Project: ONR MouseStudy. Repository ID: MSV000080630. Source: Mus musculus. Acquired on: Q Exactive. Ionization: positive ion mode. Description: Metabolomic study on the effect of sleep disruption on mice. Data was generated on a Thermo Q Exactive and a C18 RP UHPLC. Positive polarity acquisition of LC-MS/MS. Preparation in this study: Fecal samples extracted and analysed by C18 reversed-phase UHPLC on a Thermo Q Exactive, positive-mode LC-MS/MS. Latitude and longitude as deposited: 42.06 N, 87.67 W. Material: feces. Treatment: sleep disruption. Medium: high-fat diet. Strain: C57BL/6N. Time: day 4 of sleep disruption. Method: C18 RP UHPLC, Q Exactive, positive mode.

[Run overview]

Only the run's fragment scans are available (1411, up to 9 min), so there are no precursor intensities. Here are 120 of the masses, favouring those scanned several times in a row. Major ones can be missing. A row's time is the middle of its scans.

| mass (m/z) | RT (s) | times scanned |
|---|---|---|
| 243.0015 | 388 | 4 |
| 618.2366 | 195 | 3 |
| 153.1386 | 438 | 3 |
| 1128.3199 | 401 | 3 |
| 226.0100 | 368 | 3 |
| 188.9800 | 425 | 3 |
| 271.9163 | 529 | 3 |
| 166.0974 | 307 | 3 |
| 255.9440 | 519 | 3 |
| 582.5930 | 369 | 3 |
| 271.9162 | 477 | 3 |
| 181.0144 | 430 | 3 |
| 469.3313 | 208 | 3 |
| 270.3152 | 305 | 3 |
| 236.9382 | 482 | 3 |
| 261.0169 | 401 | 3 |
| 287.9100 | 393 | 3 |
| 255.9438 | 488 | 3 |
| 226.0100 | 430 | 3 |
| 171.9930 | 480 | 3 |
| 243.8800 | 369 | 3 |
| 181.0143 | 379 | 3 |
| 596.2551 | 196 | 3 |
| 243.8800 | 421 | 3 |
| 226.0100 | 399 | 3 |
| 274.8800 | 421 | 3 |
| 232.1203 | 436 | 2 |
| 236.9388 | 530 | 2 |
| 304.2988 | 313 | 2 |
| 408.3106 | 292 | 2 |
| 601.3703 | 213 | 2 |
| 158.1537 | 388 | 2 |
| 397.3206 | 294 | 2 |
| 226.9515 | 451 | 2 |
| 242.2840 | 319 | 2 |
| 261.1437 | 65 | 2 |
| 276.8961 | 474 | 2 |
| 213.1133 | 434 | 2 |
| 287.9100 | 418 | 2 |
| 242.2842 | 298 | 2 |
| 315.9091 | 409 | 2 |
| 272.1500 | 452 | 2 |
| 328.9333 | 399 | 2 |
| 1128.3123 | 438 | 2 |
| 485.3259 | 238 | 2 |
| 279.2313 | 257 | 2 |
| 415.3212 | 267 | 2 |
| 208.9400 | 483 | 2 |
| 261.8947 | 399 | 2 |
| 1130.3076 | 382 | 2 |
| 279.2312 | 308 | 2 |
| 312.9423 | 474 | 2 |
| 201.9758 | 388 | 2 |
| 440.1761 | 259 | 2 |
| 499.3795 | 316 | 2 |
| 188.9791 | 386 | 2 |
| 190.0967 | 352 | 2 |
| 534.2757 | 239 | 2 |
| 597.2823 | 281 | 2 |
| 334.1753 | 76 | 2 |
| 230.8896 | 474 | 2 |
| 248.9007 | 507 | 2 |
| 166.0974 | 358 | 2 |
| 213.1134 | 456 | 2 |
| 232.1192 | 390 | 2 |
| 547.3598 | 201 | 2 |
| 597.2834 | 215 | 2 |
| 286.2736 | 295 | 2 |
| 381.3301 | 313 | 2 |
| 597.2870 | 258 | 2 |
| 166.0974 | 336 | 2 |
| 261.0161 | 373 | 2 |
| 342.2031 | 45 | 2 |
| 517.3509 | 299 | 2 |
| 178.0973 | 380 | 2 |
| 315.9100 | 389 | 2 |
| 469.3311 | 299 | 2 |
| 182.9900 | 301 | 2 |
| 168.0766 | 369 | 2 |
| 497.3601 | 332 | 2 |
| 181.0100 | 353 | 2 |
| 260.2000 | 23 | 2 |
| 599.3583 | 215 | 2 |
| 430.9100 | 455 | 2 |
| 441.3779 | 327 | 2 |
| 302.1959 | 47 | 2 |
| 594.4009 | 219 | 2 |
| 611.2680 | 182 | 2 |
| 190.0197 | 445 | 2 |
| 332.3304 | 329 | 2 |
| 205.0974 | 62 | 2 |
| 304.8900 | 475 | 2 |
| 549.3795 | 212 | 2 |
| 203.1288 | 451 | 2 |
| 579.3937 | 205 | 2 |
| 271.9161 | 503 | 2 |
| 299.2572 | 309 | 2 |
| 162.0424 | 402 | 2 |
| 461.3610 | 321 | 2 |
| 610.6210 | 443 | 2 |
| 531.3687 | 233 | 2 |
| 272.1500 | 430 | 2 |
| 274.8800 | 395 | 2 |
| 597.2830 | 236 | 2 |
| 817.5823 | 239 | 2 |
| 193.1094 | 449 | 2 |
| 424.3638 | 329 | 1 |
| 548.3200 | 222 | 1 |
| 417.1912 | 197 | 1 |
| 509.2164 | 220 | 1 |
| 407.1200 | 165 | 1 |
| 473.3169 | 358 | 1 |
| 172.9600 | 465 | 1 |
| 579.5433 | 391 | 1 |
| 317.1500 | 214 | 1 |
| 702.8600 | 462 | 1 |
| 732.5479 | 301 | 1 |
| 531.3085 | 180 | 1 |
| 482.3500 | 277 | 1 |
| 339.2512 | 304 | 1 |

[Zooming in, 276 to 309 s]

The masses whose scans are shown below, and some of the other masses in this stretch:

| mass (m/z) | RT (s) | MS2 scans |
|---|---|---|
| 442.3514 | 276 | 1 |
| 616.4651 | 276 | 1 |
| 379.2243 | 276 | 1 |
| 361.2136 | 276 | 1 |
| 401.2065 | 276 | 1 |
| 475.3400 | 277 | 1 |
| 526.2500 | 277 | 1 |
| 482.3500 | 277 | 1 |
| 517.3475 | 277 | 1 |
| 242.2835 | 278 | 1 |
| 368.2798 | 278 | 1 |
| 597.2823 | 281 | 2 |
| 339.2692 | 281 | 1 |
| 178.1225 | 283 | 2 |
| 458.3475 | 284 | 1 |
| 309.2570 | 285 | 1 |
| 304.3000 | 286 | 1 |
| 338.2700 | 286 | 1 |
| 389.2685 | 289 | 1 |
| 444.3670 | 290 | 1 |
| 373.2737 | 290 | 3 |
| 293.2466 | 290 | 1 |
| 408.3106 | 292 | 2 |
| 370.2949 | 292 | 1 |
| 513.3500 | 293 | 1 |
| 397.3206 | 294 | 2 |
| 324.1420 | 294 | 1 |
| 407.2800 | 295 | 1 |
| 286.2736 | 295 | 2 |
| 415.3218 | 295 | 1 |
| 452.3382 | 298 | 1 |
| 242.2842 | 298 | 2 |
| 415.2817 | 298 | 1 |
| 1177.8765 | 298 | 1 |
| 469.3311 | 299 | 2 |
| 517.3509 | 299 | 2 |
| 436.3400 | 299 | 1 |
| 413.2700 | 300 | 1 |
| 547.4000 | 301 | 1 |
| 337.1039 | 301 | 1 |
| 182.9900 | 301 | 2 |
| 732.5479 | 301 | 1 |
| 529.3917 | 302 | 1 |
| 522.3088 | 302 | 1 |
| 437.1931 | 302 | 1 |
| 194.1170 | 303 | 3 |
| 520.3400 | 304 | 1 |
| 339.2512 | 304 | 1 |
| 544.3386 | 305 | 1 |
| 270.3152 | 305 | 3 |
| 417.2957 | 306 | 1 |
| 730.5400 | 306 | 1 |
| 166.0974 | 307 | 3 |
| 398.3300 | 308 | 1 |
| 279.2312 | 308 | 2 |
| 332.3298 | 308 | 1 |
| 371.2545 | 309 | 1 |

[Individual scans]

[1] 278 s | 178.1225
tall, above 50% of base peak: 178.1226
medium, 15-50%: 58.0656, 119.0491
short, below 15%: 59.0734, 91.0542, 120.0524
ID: Ion formula C11H16NO+; adduct and structure open. Class: Benzene and substituted derivatives.
Peak formulas, by exact mass:
- 178.1226 = C11H16NO+ precursor
- 119.0491 = C8H7O+
- 91.0542 = C7H7+
- 58.0656 = C3H8N+
Structure candidates for C11H16NO [M]+, most likely first:
- (3-formylphenyl)methyl-trimethylazanium, C[N+](C)(C)Cc1cccc(C=O)c1: 0.34
- (2-formylphenyl)methyl-trimethylazanium, C[N+](C)(C)Cc1ccccc1C=O: 0.27
- trimethyl(phenacyl)azanium, C[N+](C)(C)CC(=O)c1ccccc1: 0.16
- (4-formylphenyl)methyl-trimethylazanium, C[N+](C)(C)Cc1ccc(C=O)cc1: 0.04
- something else: 0.19

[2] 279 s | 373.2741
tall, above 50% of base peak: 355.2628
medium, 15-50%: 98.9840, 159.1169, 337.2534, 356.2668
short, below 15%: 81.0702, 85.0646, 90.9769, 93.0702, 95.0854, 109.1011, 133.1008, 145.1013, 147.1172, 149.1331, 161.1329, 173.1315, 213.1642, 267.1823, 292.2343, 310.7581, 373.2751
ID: Ion formula C24H37O3+; adduct and structure open. Class: Steroids and steroid derivatives.
Peak formulas, by exact mass:
- 373.2751 = C24H37O3+ precursor
- 355.2628 = C24H35O2+
- 337.2534 = C24H33O+
- 213.1642 = C16H21+
- 173.1315 = C13H17+
- 161.1329 = C12H17+
- 159.1169 = C12H15+
- 149.1331 = C11H17+
- 147.1172 = C11H15+
- 145.1013 = C11H13+
- 133.1008 = C10H13+
- 109.1011 = C8H13+
- 95.0854 = C7H11+
- 93.0702 = C7H9+
- 85.0646 = C5H9O+
- 81.0702 = C6H9+
Structure candidates, most likely first:
- CC(CCC(=O)O)C1CCC2C3C(=O)CC4C=CCCC4(C)C3CCC12C as [M+H]+ (in silico): 0.06
- 3beta,6beta-Dihydroxychol-4-en-24-oic Acid, CC(CCC(=O)O)C1CCC2C3CC(O)C4=CC(O)CCC4(C)C3CCC12C as [M+H-H2O]+: 0.04
- something else: 0.90

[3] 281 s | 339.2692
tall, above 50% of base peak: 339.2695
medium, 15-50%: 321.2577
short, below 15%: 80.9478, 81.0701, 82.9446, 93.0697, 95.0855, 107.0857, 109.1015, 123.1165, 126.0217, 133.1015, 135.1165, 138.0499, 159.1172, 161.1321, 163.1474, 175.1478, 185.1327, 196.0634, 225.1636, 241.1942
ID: Tentative composition C24H35O+.
Peak formulas, by exact mass:
- 339.2695 = C24H35O+ precursor
- 321.2577 = C24H33+
- 241.1942 = C18H25+
- 225.1636 = C17H21+
- 185.1327 = C14H17+
- 175.1478 = C13H19+
- 163.1474 = C12H19+
- 161.1321 = C12H17+
- 159.1172 = C12H15+
- 135.1165 = C10H15+
- 133.1015 = C10H13+
- 123.1165 = C9H15+
- 109.1015 = C8H13+
- 107.0857 = C8H11+
- 95.0855 = C7H11+
- 93.0697 = C7H9+
- 81.0701 = C6H9+

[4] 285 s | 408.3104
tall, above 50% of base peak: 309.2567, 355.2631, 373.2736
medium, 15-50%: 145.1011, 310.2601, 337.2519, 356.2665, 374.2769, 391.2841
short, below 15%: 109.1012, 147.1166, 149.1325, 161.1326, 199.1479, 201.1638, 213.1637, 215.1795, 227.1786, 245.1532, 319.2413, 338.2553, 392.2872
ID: Formula C24H38O4, ion [M+NH4]+. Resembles 12-Ketolithocholic acid (CC(CCC(=O)O)C1CCC2C3CCC4CC(O)CCC4(C)C3CC(=O)C12C) but not peak for peak; possibly an isomer. (Steroids and steroid derivatives).
Peak formulas, by exact mass:
- 391.2841 = C24H39O4+
- 373.2736 = C24H37O3+
- 355.2631 = C24H35O2+
- 337.2519 = C24H33O+
- 309.2567 = C23H33+
- 215.1795 = C16H23+
- 213.1637 = C16H21+
- 201.1638 = C15H21+
- 199.1479 = C15H19+
- 161.1326 = C12H17+
- 149.1325 = C11H17+
- 147.1166 = C11H15+
- 145.1011 = C11H13+
- 109.1012 = C8H13+

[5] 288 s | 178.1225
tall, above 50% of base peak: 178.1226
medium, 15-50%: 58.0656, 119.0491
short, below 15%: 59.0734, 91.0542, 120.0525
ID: Ion formula C11H16NO+; adduct and structure open. Class: Benzene and substituted derivatives.
Peak formulas, by exact mass:
- 178.1226 = C11H16NO+ precursor
- 119.0491 = C8H7O+
- 91.0542 = C7H7+
- 58.0656 = C3H8N+
Structure candidates for C11H16NO [M]+, most likely first:
- (3-formylphenyl)methyl-trimethylazanium, C[N+](C)(C)Cc1cccc(C=O)c1: 0.34
- (2-formylphenyl)methyl-trimethylazanium, C[N+](C)(C)Cc1ccccc1C=O: 0.27
- trimethyl(phenacyl)azanium, C[N+](C)(C)CC(=O)c1ccccc1: 0.16
- (4-formylphenyl)methyl-trimethylazanium, C[N+](C)(C)Cc1ccc(C=O)cc1: 0.04
- something else: 0.19

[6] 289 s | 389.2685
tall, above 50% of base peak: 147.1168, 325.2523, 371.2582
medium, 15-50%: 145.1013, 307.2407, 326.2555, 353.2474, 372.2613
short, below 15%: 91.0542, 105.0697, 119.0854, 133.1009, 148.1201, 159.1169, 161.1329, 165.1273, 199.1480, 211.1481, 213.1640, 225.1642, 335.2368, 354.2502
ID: Ion formula C24H37O4+; adduct and structure open. Class: Steroids and steroid derivatives.
Peak formulas, by exact mass:
- 371.2582 = C24H35O3+
- 353.2474 = C24H33O2+
- 335.2368 = C24H31O+
- 325.2523 = C23H33O+
- 307.2407 = C23H31+
- 225.1642 = C17H21+
- 213.1640 = C16H21+
- 211.1481 = C16H19+
- 199.1480 = C15H19+
- 165.1273 = C11H17O+
- 161.1329 = C12H17+
- 159.1169 = C12H15+
- 147.1168 = C11H15+
- 145.1013 = C11H13+
- 133.1009 = C10H13+
- 119.0854 = C9H11+
- 105.0697 = C8H9+
- 91.0542 = C7H7+

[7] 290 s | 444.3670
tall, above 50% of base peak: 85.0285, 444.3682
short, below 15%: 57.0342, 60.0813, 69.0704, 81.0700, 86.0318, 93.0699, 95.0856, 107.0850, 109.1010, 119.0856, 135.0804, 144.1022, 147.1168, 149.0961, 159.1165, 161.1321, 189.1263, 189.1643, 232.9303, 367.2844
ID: CAR 18:0;O, C25H49NO5, [M+H]+; acylcarnitine by its class-specific fragments.
Peak formulas, by exact mass:
- 444.3682 = C25H50NO5+ precursor
- 149.0961 = C10H13O+
- 119.0856 = C9H11+
- 107.0850 = C8H11+
- 95.0856 = C7H11+
- 85.0285 = C4H5O2+
- 81.0700 = C6H9+
- 60.0813 = C3H10N+

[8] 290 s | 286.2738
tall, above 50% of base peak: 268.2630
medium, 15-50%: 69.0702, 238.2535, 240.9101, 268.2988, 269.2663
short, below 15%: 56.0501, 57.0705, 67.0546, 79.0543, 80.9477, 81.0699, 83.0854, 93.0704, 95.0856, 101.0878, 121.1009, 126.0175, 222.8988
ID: Ion C17H36NO2+, likely [M+H]+ of C17H35NO2; structure open.
Peak formulas, by exact mass:
- 268.2630 = C17H34NO+
- 238.2535 = C16H32N+
- 121.1009 = C9H13+
- 95.0856 = C7H11+
- 93.0704 = C7H9+
- 83.0854 = C6H11+
- 81.0699 = C6H9+
- 79.0543 = C6H7+
- 69.0702 = C5H9+
- 67.0546 = C5H7+
- 57.0705 = C4H9+

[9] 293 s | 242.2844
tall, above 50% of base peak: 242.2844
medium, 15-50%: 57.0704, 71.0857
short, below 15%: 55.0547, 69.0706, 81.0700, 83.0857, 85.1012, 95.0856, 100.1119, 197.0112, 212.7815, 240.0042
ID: Ion formula C16H36N+; adduct and structure open. Class: Organonitrogen compounds.
Peak formulas, by exact mass:
- 242.2844 = C16H36N+ precursor
- 100.1119 = C6H14N+
- 85.1012 = C6H13+
- 83.0857 = C6H11+
- 71.0857 = C5H11+
- 69.0706 = C5H9+
- 57.0704 = C4H9+
- 55.0547 = C4H7+

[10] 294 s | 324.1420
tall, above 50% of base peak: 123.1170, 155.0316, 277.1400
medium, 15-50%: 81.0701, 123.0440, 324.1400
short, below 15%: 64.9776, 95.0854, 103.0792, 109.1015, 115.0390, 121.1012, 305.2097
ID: Ion C14H23NNaO6+, likely [M+Na]+ of C14H23NO6; structure open. Class: Fatty Acyls.
Peak formulas, by exact mass:
- 324.1400 = C14H23NNaO6+ precursor
- 155.0316 = C5H8NaO4+
- 123.1170 = C9H15+
- 123.0440 = C7H7O2+
- 121.1012 = C9H13+
- 115.0390 = C5H7O3+
- 109.1015 = C8H13+
- 95.0854 = C7H11+
- 81.0701 = C6H9+

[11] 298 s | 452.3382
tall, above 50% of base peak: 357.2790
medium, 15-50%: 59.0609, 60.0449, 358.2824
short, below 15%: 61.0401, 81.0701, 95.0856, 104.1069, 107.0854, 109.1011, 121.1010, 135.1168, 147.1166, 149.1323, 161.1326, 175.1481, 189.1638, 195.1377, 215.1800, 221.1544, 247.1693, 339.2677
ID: Ion C26H46NO5+, likely [M+NH4]+ of C26H42O5; structure open. Class: Steroids and steroid derivatives.
Peak formulas, by exact mass:
- 357.2790 = C24H37O2+
- 339.2677 = C24H35O+
- 247.1693 = C16H23O2+
- 221.1544 = C14H21O2+
- 215.1800 = C16H23+
- 195.1377 = C12H19O2+
- 189.1638 = C14H21+
- 175.1481 = C13H19+
- 161.1326 = C12H17+
- 149.1323 = C11H17+
- 147.1166 = C11H15+
- 135.1168 = C10H15+
- 121.1010 = C9H13+
- 109.1011 = C8H13+
- 107.0854 = C8H11+
- 95.0856 = C7H11+
- 81.0701 = C6H9+
Structure candidates for C26H42O5 [M+NH4]+, most likely first:
- CC(=O)OC1CCC2(C)C(CCC3C2CC(O)C2(C)C(C(C)CCC(=O)O)CCC32)C1: 0.25
- CC(=O)OC1CCC2(C)C(C1)CC(O)C1C2CCC2(C)C(C(C)CCC(=O)O)CCC12: 0.13
- CC(=O)OC1CC2CC(O)CCC2(C)C2CCC3(C)C(C(C)CCC(=O)O)CCC3C12: 0.13
- CC(=O)OC1CC2C(CCC3CC(O)CCC32C)C2CCC(C(C)CCC(=O)O)C12C: 0.07
- something else: 0.42

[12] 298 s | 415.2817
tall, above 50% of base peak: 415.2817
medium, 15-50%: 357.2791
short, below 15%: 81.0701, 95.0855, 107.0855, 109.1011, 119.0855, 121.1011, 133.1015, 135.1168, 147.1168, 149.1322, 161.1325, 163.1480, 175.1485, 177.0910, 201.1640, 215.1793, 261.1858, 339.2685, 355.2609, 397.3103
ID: Formula C24H40O4, ion [M+Na]+. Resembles ChenoDeoxyCholic acid (C1CC2C3C(O)CC4CC(O)CCC4(C)C3CCC2(C)C1C(C)CCC(=O)O) but not peak for peak; possibly an isomer. The isomer CC(CCC(=O)O)C1CCC2C3CCC4C(O)C(O)CCC4(C)C3CCC12C fits about as well. Compound class: Lipids and lipid-like molecules / Steroids and steroid derivatives.
Peak formulas, by exact mass:
- 415.2817 = C24H40NaO4+ precursor
- 339.2685 = C24H35O+
- 261.1858 = C17H25O2+
- 215.1793 = C16H23+
- 201.1640 = C15H21+
- 175.1485 = C13H19+
- 163.1480 = C12H19+
- 161.1325 = C12H17+
- 149.1322 = C11H17+
- 147.1168 = C11H15+
- 135.1168 = C10H15+
- 133.1015 = C10H13+
- 121.1011 = C9H13+
- 119.0855 = C9H11+
- 109.1011 = C8H13+
- 107.0855 = C8H11+
- 95.0855 = C7H11+

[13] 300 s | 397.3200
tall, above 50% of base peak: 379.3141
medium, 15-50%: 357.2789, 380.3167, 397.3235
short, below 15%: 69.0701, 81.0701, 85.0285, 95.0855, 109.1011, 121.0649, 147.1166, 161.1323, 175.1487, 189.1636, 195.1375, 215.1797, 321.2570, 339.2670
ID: By mass alone: 95.0855 C7H11+, 85.0285 C4H5O2+, 81.0701 C6H9+.

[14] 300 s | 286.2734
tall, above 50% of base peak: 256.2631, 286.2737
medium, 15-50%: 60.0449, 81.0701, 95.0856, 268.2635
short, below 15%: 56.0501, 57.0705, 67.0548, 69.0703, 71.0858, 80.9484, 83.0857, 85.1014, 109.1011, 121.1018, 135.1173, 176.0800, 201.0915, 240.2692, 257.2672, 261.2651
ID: Ion formula C17H36NO2+; adduct and structure open. Class: Organooxygen compounds.
Peak formulas, by exact mass:
- 286.2737 = C17H36NO2+ precursor
- 268.2635 = C17H34NO+
- 256.2631 = C16H34NO+
- 240.2692 = C16H34N+
- 135.1173 = C10H15+
- 121.1018 = C9H13+
- 109.1011 = C8H13+
- 95.0856 = C7H11+
- 85.1014 = C6H13+
- 83.0857 = C6H11+
- 81.0701 = C6H9+
- 71.0858 = C5H11+
- 69.0703 = C5H9+
- 67.0548 = C5H7+
- 60.0449 = C2H6NO+
- 57.0705 = C4H9+
- 56.0501 = C3H6N+

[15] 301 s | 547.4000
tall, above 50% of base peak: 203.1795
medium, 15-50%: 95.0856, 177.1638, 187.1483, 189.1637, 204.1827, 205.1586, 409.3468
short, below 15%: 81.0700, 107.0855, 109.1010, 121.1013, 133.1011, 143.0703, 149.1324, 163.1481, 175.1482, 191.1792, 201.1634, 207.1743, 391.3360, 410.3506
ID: Ion C33H55O6+, likely [M+H]+ of C33H54O6; structure open. Class: Prenol lipids.
Peak formulas, by exact mass:
- 409.3468 = C29H45O+
- 207.1743 = C14H23O+
- 205.1586 = C14H21O+
- 203.1795 = C15H23+
- 201.1634 = C15H21+
- 191.1792 = C14H23+
- 189.1637 = C14H21+
- 187.1483 = C14H19+
- 177.1638 = C13H21+
- 175.1482 = C13H19+
- 163.1481 = C12H19+
- 149.1324 = C11H17+
- 143.0703 = C7H11O3+
- 133.1011 = C10H13+
- 121.1013 = C9H13+
- 109.1010 = C8H13+
- 107.0855 = C8H11+
- 95.0856 = C7H11+
- 81.0700 = C6H9+
Structure candidates for C33H54O6 [M+H]+, most likely first:
- CC1(C)CCC2(C(=O)OCC(O)CO)CCC3(C)C(=CCC4C5(C)CC(O)C(O)C(C)(C)C5CCC43C)C2C1 (in silico): 0.08
- CC1CCC2(C(=O)OCC(O)CO)CCC3(C)C(=CCC4C5(C)CC(O)C(O)C(C)(C)C5CCC43C)C2C1C (in silico): 0.06
- something else: 0.86

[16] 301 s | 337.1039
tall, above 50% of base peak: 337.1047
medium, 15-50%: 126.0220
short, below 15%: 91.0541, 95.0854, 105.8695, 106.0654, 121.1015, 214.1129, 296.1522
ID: By mass alone: 121.1015 C9H13+, 106.0654 C7H8N+, 95.0854 C7H11+, 91.0541 C7H7+. Possible markers: 91.0541 (benzyl or tropylium). Ranked ion formulas (unconfirmed): C16H21N2O2S2+ 0.26; C15H17N2O7+ 0.14.

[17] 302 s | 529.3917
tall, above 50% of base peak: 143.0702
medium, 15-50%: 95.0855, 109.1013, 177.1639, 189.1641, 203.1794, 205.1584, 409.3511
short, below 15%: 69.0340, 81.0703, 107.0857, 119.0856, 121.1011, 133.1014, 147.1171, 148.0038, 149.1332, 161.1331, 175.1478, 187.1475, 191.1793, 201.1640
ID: Appears at about the same time as scan 15, and the two masses fit one molecule, C33H54O6, as [M+H]+ there and [M+H-H2O]+ here. The ion is then C33H53O5+.
Peak formulas, by exact mass:
- 205.1584 = C14H21O+
- 203.1794 = C15H23+
- 201.1640 = C15H21+
- 191.1793 = C14H23+
- 189.1641 = C14H21+
- 187.1475 = C14H19+
- 177.1639 = C13H21+
- 175.1478 = C13H19+
- 161.1331 = C12H17+
- 149.1332 = C11H17+
- 147.1171 = C11H15+
- 143.0702 = C7H11O3+
- 133.1014 = C10H13+
- 121.1011 = C9H13+
- 119.0856 = C9H11+
- 109.1013 = C8H13+
- 107.0857 = C8H11+
- 95.0855 = C7H11+
- 81.0703 = C6H9+
- 69.0340 = C4H5O+

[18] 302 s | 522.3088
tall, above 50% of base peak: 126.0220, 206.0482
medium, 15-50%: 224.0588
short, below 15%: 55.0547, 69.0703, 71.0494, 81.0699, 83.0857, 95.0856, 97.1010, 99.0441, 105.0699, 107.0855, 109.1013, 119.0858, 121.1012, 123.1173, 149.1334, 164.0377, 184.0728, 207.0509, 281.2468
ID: By mass alone: 109.1013 C8H13+, 95.0856 C7H11+, 81.0699 C6H9+. Ranked ion formulas (unconfirmed): C25H48NO8S+ 0.45.

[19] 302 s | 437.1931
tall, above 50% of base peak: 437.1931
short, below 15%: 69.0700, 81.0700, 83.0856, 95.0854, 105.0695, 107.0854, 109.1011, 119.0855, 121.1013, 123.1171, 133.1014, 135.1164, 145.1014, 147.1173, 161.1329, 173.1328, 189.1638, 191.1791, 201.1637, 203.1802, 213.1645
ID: Tentative composition C24H30NaO6+.
Peak formulas, by exact mass:
- 437.1931 = C24H30NaO6+ precursor
- 213.1645 = C16H21+
- 203.1802 = C15H23+
- 201.1637 = C15H21+
- 191.1791 = C14H23+
- 189.1638 = C14H21+
- 173.1328 = C13H17+
- 161.1329 = C12H17+
- 147.1173 = C11H15+
- 145.1014 = C11H13+
- 135.1164 = C10H15+
- 133.1014 = C10H13+
- 123.1171 = C9H15+
- 121.1013 = C9H13+
- 119.0855 = C9H11+
- 109.1011 = C8H13+
- 107.0854 = C8H11+
- 105.0695 = C8H9+
- 95.0854 = C7H11+
- 83.0856 = C6H11+
- 81.0700 = C6H9+
- 69.0700 = C5H9+

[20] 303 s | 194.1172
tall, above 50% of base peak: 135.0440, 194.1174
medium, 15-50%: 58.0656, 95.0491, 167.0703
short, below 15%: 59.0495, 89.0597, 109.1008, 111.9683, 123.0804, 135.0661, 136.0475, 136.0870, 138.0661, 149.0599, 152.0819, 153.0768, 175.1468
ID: Ion formula C11H16NO2+; adduct and structure open.
Peak formulas, by exact mass:
- 194.1174 = C11H16NO2+ precursor
- 149.0599 = C9H9O2+
- 135.0440 = C8H7O2+
- 123.0804 = C8H11O+
- 95.0491 = C6H7O+
- 58.0656 = C3H8N+

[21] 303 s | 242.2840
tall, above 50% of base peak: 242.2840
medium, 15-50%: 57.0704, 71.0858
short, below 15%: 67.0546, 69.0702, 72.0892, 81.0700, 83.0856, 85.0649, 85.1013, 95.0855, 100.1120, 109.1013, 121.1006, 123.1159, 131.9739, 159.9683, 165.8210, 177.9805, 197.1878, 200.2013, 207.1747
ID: Ion formula C16H36N+; adduct and structure open. Class: Organonitrogen compounds.
Peak formulas, by exact mass:
- 242.2840 = C16H36N+ precursor
- 85.1013 = C6H13+
- 83.0856 = C6H11+
- 71.0858 = C5H11+
- 69.0702 = C5H9+
- 57.0704 = C4H9+

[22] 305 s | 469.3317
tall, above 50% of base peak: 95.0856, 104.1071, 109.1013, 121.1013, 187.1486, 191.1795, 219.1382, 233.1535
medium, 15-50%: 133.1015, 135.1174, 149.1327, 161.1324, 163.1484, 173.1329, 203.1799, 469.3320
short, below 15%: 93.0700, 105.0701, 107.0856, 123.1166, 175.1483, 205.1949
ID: Ion formula C30H45O4+; adduct and structure open. Class: Prenol lipids.
Peak formulas, by exact mass:
- 469.3320 = C30H45O4+ precursor
- 233.1535 = C15H21O2+
- 219.1382 = C14H19O2+
- 205.1949 = C15H25+
- 203.1799 = C15H23+
- 191.1795 = C14H23+
- 187.1486 = C14H19+
- 175.1483 = C13H19+
- 173.1329 = C13H17+
- 163.1484 = C12H19+
- 161.1324 = C12H17+
- 149.1327 = C11H17+
- 135.1174 = C10H15+
- 133.1015 = C10H13+
- 123.1166 = C9H15+
- 121.1013 = C9H13+
- 109.1013 = C8H13+
- 107.0856 = C8H11+
- 105.0701 = C8H9+
- 95.0856 = C7H11+
- 93.0700 = C7H9+

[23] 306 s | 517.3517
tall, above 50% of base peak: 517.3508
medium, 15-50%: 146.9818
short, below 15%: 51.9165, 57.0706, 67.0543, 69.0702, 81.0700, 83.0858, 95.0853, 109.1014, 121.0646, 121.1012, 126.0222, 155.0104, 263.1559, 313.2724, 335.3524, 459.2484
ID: Tentative composition C31H49O6+. A better scan would help confirm this.

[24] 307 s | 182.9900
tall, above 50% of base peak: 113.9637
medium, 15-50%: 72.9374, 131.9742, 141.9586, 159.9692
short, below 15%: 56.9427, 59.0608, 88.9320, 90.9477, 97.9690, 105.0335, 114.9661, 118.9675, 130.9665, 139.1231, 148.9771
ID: Likely inorganic or metal-containing ion.

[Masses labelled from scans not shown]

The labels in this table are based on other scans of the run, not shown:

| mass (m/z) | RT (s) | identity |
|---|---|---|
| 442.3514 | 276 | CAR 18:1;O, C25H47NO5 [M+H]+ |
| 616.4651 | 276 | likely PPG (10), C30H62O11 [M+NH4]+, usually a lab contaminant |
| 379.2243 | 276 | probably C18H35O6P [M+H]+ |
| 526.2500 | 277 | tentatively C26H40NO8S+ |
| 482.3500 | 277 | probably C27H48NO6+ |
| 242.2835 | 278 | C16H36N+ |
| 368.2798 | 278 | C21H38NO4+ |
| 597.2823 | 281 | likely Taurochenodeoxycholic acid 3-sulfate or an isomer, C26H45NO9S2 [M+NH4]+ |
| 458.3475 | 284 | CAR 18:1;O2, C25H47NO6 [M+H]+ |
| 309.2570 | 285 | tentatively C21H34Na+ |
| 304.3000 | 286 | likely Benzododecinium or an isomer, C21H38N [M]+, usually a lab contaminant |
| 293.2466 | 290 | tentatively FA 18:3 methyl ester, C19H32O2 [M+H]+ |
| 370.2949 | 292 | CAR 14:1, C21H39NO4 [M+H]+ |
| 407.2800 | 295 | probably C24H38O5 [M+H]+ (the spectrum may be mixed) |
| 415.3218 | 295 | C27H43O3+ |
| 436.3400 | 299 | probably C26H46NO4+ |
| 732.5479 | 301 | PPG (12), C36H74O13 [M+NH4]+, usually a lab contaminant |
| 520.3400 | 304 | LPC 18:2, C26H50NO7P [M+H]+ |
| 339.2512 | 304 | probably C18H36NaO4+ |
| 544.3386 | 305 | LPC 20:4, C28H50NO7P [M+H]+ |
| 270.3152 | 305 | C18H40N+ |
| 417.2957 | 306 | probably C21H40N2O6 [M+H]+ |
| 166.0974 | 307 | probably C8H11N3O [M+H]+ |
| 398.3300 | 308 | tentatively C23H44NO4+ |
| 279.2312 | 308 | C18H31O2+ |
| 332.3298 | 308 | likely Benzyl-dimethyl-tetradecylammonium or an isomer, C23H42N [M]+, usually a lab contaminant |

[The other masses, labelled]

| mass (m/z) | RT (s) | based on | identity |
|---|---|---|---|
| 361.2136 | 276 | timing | probably [M+H-H2O]+ of the molecule that gives 379.2243 (C18H35O6P) |
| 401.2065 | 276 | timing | probably [M+Na]+ of the molecule that gives 379.2243 (C18H35O6P) |
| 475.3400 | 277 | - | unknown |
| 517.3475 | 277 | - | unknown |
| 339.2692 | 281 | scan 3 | tentatively C24H35O+ |
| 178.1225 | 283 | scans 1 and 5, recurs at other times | C11H16NO+ (perhaps background, or a peak's tail) |
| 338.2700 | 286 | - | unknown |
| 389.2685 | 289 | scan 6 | C24H37O4+ |
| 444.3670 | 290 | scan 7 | CAR 18:0;O, C25H49NO5 [M+H]+ |
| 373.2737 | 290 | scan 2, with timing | probably [M+H-H2O]+ of the molecule that gives 408.3106 (tentatively 12-Ketolithocholic acid or an isomer) |
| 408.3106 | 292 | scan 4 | tentatively 12-Ketolithocholic acid or an isomer, C24H38O4 [M+NH4]+ |
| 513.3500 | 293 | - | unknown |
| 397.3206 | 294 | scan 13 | unknown |
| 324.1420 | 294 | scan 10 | probably C14H23NO6 [M+Na]+ |
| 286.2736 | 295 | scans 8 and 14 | probably C17H35NO2 [M+H]+ |
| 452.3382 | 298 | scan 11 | probably C26H42O5 [M+NH4]+ |
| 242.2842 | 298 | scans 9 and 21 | C16H36N+ |
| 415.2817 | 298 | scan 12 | tentatively ChenoDeoxyCholic acid or an isomer, C24H40O4 [M+Na]+ |
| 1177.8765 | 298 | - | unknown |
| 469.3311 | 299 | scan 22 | C30H45O4+ |
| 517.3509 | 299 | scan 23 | tentatively C31H49O6+ |
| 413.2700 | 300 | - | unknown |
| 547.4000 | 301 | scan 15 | probably C33H54O6 [M+H]+ |
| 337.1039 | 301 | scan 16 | unknown |
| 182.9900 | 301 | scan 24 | probably an inorganic or metal-containing ion |
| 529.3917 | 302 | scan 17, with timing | probably [M+H-H2O]+ of the molecule that gives 547.4000 (C33H54O6) |
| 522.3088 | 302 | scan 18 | unknown |
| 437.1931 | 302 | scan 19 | tentatively C24H30NaO6+ |
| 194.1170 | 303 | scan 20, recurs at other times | C11H16NO2+ (perhaps background, or a peak's tail) |
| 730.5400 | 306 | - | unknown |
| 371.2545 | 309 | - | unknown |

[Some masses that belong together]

- At 276 s, 3 masses probably come from one molecule, C18H35O6P: 379.2243 [M+H]+, 401.2065 [M+Na]+ and 361.2136 [M+H-H2O]+.
- At 292 s, 2 masses probably come from one molecule, tentatively 12-Ketolithocholic acid or an isomer (C24H38O4): 408.3106 [M+NH4]+ and 373.2737 [M+H-H2O]+.
- At 301 s, 2 masses probably come from one molecule, C33H54O6: 547.4000 [M+H]+ and 529.3917 [M+H-H2O]+.